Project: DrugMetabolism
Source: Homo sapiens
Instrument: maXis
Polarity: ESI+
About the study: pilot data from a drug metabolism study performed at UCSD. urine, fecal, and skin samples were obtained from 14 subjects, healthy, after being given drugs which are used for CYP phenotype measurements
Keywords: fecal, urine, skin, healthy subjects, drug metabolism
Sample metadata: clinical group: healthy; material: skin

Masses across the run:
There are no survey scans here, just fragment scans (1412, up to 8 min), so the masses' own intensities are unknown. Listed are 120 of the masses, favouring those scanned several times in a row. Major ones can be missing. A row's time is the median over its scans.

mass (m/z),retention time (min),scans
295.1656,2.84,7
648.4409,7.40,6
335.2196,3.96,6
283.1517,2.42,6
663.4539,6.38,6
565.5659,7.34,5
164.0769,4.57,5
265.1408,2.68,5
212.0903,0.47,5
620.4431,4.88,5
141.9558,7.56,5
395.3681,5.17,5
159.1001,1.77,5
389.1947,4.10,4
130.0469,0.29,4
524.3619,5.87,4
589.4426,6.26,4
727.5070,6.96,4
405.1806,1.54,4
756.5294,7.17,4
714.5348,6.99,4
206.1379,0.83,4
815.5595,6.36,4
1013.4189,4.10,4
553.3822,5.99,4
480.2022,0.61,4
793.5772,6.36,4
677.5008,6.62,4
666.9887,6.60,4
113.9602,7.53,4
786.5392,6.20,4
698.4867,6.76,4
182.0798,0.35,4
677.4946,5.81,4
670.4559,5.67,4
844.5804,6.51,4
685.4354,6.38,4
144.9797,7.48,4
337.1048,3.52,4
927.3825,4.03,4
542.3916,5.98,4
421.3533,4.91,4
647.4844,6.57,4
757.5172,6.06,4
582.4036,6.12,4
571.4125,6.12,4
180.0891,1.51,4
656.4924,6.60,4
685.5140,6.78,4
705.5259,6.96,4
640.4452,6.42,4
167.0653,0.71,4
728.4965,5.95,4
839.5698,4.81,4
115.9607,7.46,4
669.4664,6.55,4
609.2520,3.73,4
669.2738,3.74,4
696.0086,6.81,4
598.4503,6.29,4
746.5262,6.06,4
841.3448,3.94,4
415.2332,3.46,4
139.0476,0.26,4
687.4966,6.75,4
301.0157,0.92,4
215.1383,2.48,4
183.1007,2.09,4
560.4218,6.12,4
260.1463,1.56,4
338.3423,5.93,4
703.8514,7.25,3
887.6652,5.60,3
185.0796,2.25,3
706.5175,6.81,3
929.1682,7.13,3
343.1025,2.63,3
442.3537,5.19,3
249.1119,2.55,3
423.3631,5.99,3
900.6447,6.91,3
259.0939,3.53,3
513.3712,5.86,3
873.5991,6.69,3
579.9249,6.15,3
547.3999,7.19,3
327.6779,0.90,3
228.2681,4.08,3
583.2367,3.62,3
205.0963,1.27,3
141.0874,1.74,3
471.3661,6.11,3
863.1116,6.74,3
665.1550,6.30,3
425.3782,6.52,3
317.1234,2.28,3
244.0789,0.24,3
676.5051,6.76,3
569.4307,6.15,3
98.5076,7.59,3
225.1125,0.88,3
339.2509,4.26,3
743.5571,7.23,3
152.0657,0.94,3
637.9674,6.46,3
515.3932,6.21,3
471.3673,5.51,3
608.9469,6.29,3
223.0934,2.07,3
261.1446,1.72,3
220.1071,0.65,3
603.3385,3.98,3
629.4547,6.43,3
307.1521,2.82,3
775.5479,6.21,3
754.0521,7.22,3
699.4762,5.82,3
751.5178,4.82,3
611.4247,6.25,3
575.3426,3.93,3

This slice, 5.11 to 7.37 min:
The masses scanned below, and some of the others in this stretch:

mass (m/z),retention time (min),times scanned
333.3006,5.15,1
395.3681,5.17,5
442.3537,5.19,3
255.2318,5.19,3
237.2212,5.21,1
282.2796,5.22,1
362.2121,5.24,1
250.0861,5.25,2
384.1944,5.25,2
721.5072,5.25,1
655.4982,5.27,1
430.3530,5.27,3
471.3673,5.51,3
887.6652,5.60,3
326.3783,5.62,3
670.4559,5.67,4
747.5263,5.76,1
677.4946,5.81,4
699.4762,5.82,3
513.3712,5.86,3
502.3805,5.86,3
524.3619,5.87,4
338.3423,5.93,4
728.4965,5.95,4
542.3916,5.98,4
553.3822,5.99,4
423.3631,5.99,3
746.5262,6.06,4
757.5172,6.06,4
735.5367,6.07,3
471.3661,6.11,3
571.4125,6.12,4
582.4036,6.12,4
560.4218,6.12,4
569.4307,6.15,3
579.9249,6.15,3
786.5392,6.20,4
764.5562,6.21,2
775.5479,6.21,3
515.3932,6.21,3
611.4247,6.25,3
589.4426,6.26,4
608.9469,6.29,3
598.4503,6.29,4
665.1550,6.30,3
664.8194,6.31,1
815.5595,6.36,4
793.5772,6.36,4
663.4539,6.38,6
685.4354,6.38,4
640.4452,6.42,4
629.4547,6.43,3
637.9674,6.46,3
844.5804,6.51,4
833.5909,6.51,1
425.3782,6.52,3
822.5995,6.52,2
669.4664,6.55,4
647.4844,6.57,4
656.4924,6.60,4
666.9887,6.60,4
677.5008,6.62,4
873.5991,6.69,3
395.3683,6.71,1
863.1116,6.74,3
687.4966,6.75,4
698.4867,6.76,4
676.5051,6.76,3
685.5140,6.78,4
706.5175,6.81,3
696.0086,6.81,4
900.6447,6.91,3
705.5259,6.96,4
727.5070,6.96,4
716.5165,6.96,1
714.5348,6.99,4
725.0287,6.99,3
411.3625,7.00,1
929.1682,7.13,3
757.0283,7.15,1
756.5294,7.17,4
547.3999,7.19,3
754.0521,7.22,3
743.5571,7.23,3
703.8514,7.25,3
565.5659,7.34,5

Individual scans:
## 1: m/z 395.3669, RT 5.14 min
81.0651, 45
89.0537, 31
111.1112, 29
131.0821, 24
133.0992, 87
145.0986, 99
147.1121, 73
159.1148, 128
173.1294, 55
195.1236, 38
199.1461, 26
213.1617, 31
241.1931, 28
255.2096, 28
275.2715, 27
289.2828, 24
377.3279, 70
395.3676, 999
Ion formula probably C29H47+. This scan alone may not settle the call.

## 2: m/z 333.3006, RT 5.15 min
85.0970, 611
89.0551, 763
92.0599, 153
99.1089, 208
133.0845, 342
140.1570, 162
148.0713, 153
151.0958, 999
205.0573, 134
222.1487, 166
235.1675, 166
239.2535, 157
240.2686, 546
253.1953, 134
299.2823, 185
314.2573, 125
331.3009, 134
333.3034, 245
Likely formula C19H40O4 ([M+H]+, ion C19H41O4+).

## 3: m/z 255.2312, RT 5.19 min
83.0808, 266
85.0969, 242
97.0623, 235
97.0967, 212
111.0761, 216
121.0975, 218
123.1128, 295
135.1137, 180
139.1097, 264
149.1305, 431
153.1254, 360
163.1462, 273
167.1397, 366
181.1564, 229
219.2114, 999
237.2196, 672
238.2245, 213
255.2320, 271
Ion formula C16H31O2+; adduct and structure open. This scan alone may not settle the call. Much of the strong signal is not assigned to this ion.

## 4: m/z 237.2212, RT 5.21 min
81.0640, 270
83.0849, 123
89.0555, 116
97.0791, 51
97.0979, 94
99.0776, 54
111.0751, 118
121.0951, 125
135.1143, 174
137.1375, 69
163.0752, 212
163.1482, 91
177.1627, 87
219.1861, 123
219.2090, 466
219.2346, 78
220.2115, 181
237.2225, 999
Likely formula C16H28O ([M+H]+, ion C16H29O+).

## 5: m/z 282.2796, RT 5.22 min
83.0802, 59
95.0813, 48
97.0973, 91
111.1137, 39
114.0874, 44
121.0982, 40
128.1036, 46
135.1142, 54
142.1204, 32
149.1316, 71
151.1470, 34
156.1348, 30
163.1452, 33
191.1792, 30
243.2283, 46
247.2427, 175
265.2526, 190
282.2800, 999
[M+H]+ of FA 18:1 amide, C18H35NO.

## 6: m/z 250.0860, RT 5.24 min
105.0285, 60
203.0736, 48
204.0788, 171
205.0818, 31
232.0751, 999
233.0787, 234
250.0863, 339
[M+H]+ of C16H11NO2; best candidate, uncertain: 2-Cyano-3,3-diphenylacrylic acid, N#CC(C(=O)O)=C(c1ccccc1)c1ccccc1. (p = 0.66).
Fragment ions:
204.0788 C15H10N+
232.0751 C16H10NO+
250.0863 C16H12NO2+ precursor
Candidates for C16H11NO2 [M+H]+, with the chance of each:
66% 2-Cyano-3,3-diphenylacrylic acid, N#CC(C(=O)O)=C(c1ccccc1)c1ccccc1
34% something else

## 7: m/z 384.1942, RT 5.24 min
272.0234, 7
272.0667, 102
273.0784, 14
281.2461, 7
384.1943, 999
[M+Na]+ of C24H27NO2; best candidate, uncertain: Octocrylene, CCCCC(CC)COC(=O)C(C#N)=C(c1ccccc1)c1ccccc1. This scan alone may not settle the call. (p = 0.68).
Fragment ions:
272.0667 C16H11NNaO2+
384.1943 C24H27NNaO2+ precursor
Candidates for C24H27NO2 [M+Na]+, with the chance of each:
68% Octocrylene, CCCCC(CC)COC(=O)C(C#N)=C(c1ccccc1)c1ccccc1
4% octan-2-yl 2-cyano-3,3-diphenylprop-2-enoate, CCCCCCC(C)OC(=O)C(C#N)=C(c1ccccc1)c1ccccc1
28% something else

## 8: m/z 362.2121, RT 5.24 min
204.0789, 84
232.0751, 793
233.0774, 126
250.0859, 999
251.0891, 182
Elutes with scan 7, and the two masses fit one molecule, C24H27NO2, as [M+Na]+ there and [M+H]+ here. [M+H]+ of Octocrylene (C24H27NO2); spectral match. CCCCC(CC)COC(=O)C(C#N)=C(c1ccccc1)c1ccccc1. Class: Benzenoids / Benzene and substituted derivatives.
Fragment ions:
204.0789 C15H10N+ from *C(C#N)=C(c1ccccc1)c1ccccc1
232.0751 C16H10NO+ from *C(=O)C(C#N)=C(c1ccccc1)c1ccccc1
250.0859 C16H12NO2+ from *OC(=O)C(C#N)=C(c1ccccc1)c1ccccc1

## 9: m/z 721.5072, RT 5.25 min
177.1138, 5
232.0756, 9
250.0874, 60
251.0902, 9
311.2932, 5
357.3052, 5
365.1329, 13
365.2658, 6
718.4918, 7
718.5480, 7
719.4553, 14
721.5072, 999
Ion formula C36H74NaO12+; adduct and structure open. This ion alone may not settle the call.

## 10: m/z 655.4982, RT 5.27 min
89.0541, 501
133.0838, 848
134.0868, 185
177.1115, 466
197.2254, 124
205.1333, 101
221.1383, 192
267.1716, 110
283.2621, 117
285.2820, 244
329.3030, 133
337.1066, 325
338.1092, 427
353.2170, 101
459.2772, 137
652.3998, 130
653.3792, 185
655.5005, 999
Ion formula probably C34H71O11+. (p = 0.60). Class: Organooxygen compounds.
Fragment ions:
133.0838 C6H13O3+
177.1115 C8H17O4+
197.2254 C14H29+
221.1383 C10H21O5+
267.1716 C19H23O+
283.2621 C18H35O2+
329.3030 C20H41O3+
353.2170 C16H33O8+
459.2772 C20H43O11+
655.5005 C34H71O11+ precursor
Candidates for C34H70O11 [M+H]+, with the chance of each:
39% CCCCCCCCCCCCCCOCCOCCOCCOCCOCCOCCOCCOCCOCCOCCO
61% something else

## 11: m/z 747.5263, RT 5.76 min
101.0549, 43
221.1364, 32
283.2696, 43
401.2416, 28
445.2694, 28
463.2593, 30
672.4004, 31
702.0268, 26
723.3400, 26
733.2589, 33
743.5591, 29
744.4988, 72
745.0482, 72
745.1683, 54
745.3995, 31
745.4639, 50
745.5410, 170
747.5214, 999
Ion formula probably C38H76NaO12+. This ion alone may not settle the call.

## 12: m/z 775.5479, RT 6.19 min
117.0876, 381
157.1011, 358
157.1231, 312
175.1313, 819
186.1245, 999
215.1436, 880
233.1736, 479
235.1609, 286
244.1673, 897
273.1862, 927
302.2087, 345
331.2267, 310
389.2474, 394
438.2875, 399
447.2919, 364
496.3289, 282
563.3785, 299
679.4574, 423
Low-mass fragments fit 157.1231 C9H17O2+, 157.1011 C12H13+.

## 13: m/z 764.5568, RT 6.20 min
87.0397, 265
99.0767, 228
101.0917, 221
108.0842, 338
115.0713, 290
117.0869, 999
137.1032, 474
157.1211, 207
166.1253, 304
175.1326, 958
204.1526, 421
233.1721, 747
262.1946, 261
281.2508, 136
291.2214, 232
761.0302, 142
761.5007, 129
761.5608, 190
Ion formula probably C42H79NNaO9+. This ion alone may not settle the call. Much of the strong signal is not assigned to this ion.

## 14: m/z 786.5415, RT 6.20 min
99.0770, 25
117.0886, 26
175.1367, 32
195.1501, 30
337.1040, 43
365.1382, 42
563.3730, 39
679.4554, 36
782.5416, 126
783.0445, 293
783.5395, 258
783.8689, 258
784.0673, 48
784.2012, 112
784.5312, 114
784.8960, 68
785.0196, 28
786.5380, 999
Ion formula probably C46H77NO7P+. This ion alone may not settle the call.

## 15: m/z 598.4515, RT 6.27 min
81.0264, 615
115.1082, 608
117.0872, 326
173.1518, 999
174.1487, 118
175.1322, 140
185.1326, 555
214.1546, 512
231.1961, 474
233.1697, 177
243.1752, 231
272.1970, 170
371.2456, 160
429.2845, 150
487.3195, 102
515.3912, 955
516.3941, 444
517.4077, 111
Likely formula C30H60O10 ([M+NH4]+, ion C30H64NO10+). This scan alone may not settle the call. (p = 0.71).
Fragment ions:
173.1518 C10H21O2+
174.1487 C9H20NO2+
175.1322 C9H19O3+
185.1326 C14H17+
231.1961 C13H27O3+
243.1752 C17H23O+
515.3912 C29H55O7+
517.4077 C29H57O7+

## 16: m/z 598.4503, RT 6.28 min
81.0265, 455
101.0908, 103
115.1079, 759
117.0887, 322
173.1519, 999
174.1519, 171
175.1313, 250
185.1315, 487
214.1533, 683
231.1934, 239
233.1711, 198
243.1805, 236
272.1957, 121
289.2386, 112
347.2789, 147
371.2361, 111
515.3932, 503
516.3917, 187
Ion formula probably C30H64NO10+. This scan alone may not settle the call. (p = 0.75).
Fragment ions:
117.0887 C6H13O2+
173.1519 C10H21O2+
175.1313 C9H19O3+
185.1315 C14H17+
231.1934 C13H27O3+
233.1711 C12H25O4+
347.2789 C19H39O5+
515.3932 C29H55O7+
516.3917 C28H54NO7+

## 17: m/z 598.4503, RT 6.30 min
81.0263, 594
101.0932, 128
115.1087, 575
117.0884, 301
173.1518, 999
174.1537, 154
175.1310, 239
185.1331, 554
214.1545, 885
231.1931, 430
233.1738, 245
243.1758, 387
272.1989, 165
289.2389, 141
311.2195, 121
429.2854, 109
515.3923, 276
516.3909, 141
Likely formula C30H60O10 ([M+NH4]+, ion C30H64NO10+). (p = 0.74).
Fragment ions:
173.1518 C10H21O2+
175.1310 C9H19O3+
185.1331 C14H17+
231.1931 C13H27O3+
233.1738 C12H25O4+
272.1989 C18H26NO+
311.2195 C18H31O4+
515.3923 C29H55O7+
516.3909 C28H54NO7+

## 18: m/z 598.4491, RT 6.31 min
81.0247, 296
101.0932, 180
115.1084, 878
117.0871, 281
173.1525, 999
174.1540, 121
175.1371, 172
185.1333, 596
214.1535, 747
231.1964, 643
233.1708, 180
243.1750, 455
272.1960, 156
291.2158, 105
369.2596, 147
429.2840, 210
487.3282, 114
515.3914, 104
Ion formula probably C30H64NO10+. This scan alone may not settle the call. (p = 0.75).
Fragment ions:
173.1525 C10H21O2+
185.1333 C14H17+
243.1750 C17H23O+
291.2158 C15H31O5+
515.3914 C29H55O7+

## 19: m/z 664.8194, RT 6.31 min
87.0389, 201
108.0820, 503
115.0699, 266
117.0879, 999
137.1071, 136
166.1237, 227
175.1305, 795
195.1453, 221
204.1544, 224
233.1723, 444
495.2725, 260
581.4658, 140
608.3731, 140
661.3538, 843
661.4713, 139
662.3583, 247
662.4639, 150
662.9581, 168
Low-mass fragments fit 137.1071 C8H13N2+.

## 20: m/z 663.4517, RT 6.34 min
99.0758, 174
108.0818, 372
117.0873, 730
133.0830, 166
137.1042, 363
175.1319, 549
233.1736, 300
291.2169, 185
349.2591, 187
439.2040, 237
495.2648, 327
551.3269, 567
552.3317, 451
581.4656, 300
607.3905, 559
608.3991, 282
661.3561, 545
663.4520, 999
Ion formula probably C42H64O4P+. This scan alone may not settle the call.

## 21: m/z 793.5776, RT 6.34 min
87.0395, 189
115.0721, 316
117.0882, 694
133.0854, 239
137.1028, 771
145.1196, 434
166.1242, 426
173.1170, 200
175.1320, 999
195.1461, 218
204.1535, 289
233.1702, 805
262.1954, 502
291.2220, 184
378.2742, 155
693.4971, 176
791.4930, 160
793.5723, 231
Ion formula probably C44H83NaO8P+. This ion alone may not settle the call.

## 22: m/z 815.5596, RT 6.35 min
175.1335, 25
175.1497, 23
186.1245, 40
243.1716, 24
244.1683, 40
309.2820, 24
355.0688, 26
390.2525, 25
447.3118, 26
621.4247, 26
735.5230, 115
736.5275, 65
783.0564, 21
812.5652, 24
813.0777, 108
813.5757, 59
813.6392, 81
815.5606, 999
Ion formula probably C46H81NaO8P+. This ion alone may not settle the call.

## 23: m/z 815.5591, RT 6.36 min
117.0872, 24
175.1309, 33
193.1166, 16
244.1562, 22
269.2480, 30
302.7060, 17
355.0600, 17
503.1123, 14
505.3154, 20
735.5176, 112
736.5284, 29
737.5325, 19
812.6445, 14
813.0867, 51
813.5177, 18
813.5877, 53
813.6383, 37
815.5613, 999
Ion formula probably C46H81NaO8P+. This ion alone may not settle the call.

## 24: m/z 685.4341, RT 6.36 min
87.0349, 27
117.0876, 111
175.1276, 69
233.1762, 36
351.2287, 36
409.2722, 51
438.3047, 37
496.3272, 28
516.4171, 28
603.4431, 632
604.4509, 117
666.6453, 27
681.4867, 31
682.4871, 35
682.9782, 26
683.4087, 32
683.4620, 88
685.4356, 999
Ion formula C42H63NaO4P+; adduct and structure open. This ion alone may not settle the call.

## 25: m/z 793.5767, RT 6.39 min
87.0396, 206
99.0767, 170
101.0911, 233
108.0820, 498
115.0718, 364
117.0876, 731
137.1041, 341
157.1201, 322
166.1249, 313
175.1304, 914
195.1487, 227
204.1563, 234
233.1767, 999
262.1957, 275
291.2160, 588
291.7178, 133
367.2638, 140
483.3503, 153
Ion formula probably C46H82O8P+. This ion alone may not settle the call.

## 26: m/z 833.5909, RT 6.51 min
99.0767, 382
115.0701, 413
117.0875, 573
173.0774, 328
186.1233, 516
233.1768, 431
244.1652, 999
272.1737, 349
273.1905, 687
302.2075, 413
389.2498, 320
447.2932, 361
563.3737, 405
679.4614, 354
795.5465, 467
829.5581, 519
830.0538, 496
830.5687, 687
Tentatively the lipid PC 40:7 (C48H82NO8P, [M+H]+). What was isolated is the M+1 isotope of that ion. (p = 0.62)

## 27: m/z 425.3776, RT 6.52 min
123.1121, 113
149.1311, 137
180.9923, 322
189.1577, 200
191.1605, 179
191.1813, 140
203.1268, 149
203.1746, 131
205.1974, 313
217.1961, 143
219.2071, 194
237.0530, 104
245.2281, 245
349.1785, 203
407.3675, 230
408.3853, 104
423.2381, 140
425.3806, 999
Ion formula probably C30H49O+.

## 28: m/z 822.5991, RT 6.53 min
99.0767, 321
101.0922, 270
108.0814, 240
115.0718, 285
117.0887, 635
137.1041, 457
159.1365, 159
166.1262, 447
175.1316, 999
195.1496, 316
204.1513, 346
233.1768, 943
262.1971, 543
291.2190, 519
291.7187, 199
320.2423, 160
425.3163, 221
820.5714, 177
Low-mass fragments fit 108.0814 C7H10N+.

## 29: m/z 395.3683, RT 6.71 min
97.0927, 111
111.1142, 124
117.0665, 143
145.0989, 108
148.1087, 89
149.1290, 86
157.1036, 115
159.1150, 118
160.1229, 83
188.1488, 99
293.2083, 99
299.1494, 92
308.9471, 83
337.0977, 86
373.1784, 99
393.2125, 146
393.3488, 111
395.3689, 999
Ion formula probably C29H47+. This scan alone may not settle the call.

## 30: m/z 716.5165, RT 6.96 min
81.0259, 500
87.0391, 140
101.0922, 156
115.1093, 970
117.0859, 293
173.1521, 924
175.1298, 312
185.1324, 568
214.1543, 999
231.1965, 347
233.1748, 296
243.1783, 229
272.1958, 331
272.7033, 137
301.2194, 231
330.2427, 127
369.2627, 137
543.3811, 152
Ion formula probably C35H74NO13+. The call may need more than this one scan. (p = 0.63).
Fragment ions:
173.1521 C10H21O2+
185.1324 C14H17+
233.1748 C12H25O4+
330.2427 C21H32NO2+
369.2627 C21H37O5+

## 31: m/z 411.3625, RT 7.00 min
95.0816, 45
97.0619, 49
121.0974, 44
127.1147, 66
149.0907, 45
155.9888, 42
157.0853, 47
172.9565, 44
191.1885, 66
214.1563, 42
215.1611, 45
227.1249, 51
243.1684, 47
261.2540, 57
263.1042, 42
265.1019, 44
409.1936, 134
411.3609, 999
Ion formula probably C29H47O+. This ion alone may not settle the call.

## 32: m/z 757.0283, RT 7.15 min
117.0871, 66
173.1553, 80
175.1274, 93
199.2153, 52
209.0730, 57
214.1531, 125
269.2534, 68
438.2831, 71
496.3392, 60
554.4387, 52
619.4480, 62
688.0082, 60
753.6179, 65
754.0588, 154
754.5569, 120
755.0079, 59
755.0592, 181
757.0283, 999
No annotation.

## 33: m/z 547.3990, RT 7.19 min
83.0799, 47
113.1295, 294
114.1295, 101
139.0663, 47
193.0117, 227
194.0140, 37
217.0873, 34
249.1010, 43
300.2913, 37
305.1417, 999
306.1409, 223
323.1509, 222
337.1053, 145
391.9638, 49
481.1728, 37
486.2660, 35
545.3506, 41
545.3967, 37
Ion formula C33H55O6+; adduct and structure open. This scan alone may not settle the call. Much of the strong signal is not assigned to this ion.

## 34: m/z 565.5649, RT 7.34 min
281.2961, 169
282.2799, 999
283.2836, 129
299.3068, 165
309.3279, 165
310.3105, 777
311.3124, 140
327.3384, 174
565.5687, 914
Likely N-[2-(hexadecanoylamino)ethyl]octadecanamide, CCCCCCCCCCCCCCCCCC(=O)NCCNC(=O)CCCCCCCCCCCCCCC or a close isomer (C36H72N2O2, [M+H]+). (p = 0.72). Class: Fatty Acyls.
Fragment ions:
281.2961 C18H37N2+
282.2799 C18H36NO+
299.3068 C18H39N2O+
309.3279 C20H41N2+
310.3105 C20H40NO+
327.3384 C20H43N2O+
565.5687 C36H73N2O2+ precursor

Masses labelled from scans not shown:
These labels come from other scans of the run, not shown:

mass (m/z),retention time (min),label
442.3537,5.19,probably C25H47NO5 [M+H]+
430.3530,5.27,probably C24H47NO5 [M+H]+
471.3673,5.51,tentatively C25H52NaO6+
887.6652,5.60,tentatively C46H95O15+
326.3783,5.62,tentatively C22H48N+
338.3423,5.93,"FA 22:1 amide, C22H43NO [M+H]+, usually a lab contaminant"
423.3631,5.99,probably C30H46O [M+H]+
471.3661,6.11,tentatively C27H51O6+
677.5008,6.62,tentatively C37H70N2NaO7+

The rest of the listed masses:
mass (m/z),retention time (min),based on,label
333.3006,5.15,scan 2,probably C19H40O4 [M+H]+
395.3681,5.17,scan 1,tentatively C29H47+
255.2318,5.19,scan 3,probably C16H31O2+ (the spectrum may be mixed)
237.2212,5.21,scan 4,probably C16H28O [M+H]+
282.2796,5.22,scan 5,"likely FA 18:1 amide, C18H35NO [M+H]+, usually a lab contaminant"
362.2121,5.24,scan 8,"putatively Octocrylene, C24H27NO2 [M+H]+, usually a lab contaminant"
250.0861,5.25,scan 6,"tentatively 2-Cyano-3,3-diphenylacrylic acid, C16H11NO2 [M+H]+"
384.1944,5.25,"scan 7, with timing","probably [M+Na]+ of the molecule that gives 362.2121 (putatively Octocrylene), usually a lab contaminant"
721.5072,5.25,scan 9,probably C36H74NaO12+
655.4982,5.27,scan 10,"tentatively C34H71O11+, in a PEG-type series, so probably a contaminant"
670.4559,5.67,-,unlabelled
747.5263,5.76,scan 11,tentatively C38H76NaO12+
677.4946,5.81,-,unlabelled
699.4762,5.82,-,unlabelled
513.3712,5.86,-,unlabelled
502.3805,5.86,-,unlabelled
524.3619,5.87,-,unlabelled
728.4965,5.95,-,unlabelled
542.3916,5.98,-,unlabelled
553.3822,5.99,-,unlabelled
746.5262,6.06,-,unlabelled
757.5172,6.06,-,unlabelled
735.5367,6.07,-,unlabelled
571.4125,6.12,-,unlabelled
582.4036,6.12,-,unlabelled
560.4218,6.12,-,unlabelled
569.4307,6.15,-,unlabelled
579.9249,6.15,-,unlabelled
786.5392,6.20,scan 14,tentatively C46H77NO7P+
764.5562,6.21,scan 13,tentatively C42H79NNaO9+ (the spectrum may be mixed)
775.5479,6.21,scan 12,unlabelled
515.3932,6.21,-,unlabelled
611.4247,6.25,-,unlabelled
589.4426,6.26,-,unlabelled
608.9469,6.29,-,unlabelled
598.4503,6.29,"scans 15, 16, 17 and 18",probably C30H60O10 [M+NH4]+
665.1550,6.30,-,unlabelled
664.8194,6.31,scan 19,unlabelled
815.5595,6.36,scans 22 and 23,tentatively C46H81NaO8P+
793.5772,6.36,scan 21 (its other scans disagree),tentatively C44H83NaO8P+
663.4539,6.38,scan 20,tentatively C42H64O4P+
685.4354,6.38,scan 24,probably C42H63NaO4P+
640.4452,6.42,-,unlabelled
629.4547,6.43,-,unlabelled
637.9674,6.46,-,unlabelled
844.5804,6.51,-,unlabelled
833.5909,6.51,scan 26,perhaps an isotope peak of C48H83NO8P+
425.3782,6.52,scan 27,tentatively C30H49O+
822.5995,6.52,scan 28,unlabelled
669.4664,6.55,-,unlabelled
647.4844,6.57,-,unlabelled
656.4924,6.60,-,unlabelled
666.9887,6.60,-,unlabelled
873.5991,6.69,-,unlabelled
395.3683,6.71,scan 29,tentatively C29H47+
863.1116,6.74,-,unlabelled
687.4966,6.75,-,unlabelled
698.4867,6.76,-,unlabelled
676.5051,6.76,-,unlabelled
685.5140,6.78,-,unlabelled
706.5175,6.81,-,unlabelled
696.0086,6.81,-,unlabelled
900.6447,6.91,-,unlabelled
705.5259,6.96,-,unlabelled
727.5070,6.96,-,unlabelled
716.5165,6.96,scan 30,tentatively C35H74NO13+
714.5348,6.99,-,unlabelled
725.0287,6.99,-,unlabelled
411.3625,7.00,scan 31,tentatively C29H47O+
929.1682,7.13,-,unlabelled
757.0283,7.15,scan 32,unlabelled
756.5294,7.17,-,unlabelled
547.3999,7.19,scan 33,probably C33H55O6+ (the spectrum may be mixed)
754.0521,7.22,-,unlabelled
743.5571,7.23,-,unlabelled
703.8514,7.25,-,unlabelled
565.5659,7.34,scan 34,"likely N-[2-(hexadecanoylamino)ethyl]octadecanamide or an isomer, C36H72N2O2 [M+H]+, usually a lab contaminant"

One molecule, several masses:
- At 5.24 min, 2 masses probably come from one molecule, putatively Octocrylene (C24H27NO2), usually a lab contaminant: 362.2121 [M+H]+ and 384.1944 [M+Na]+.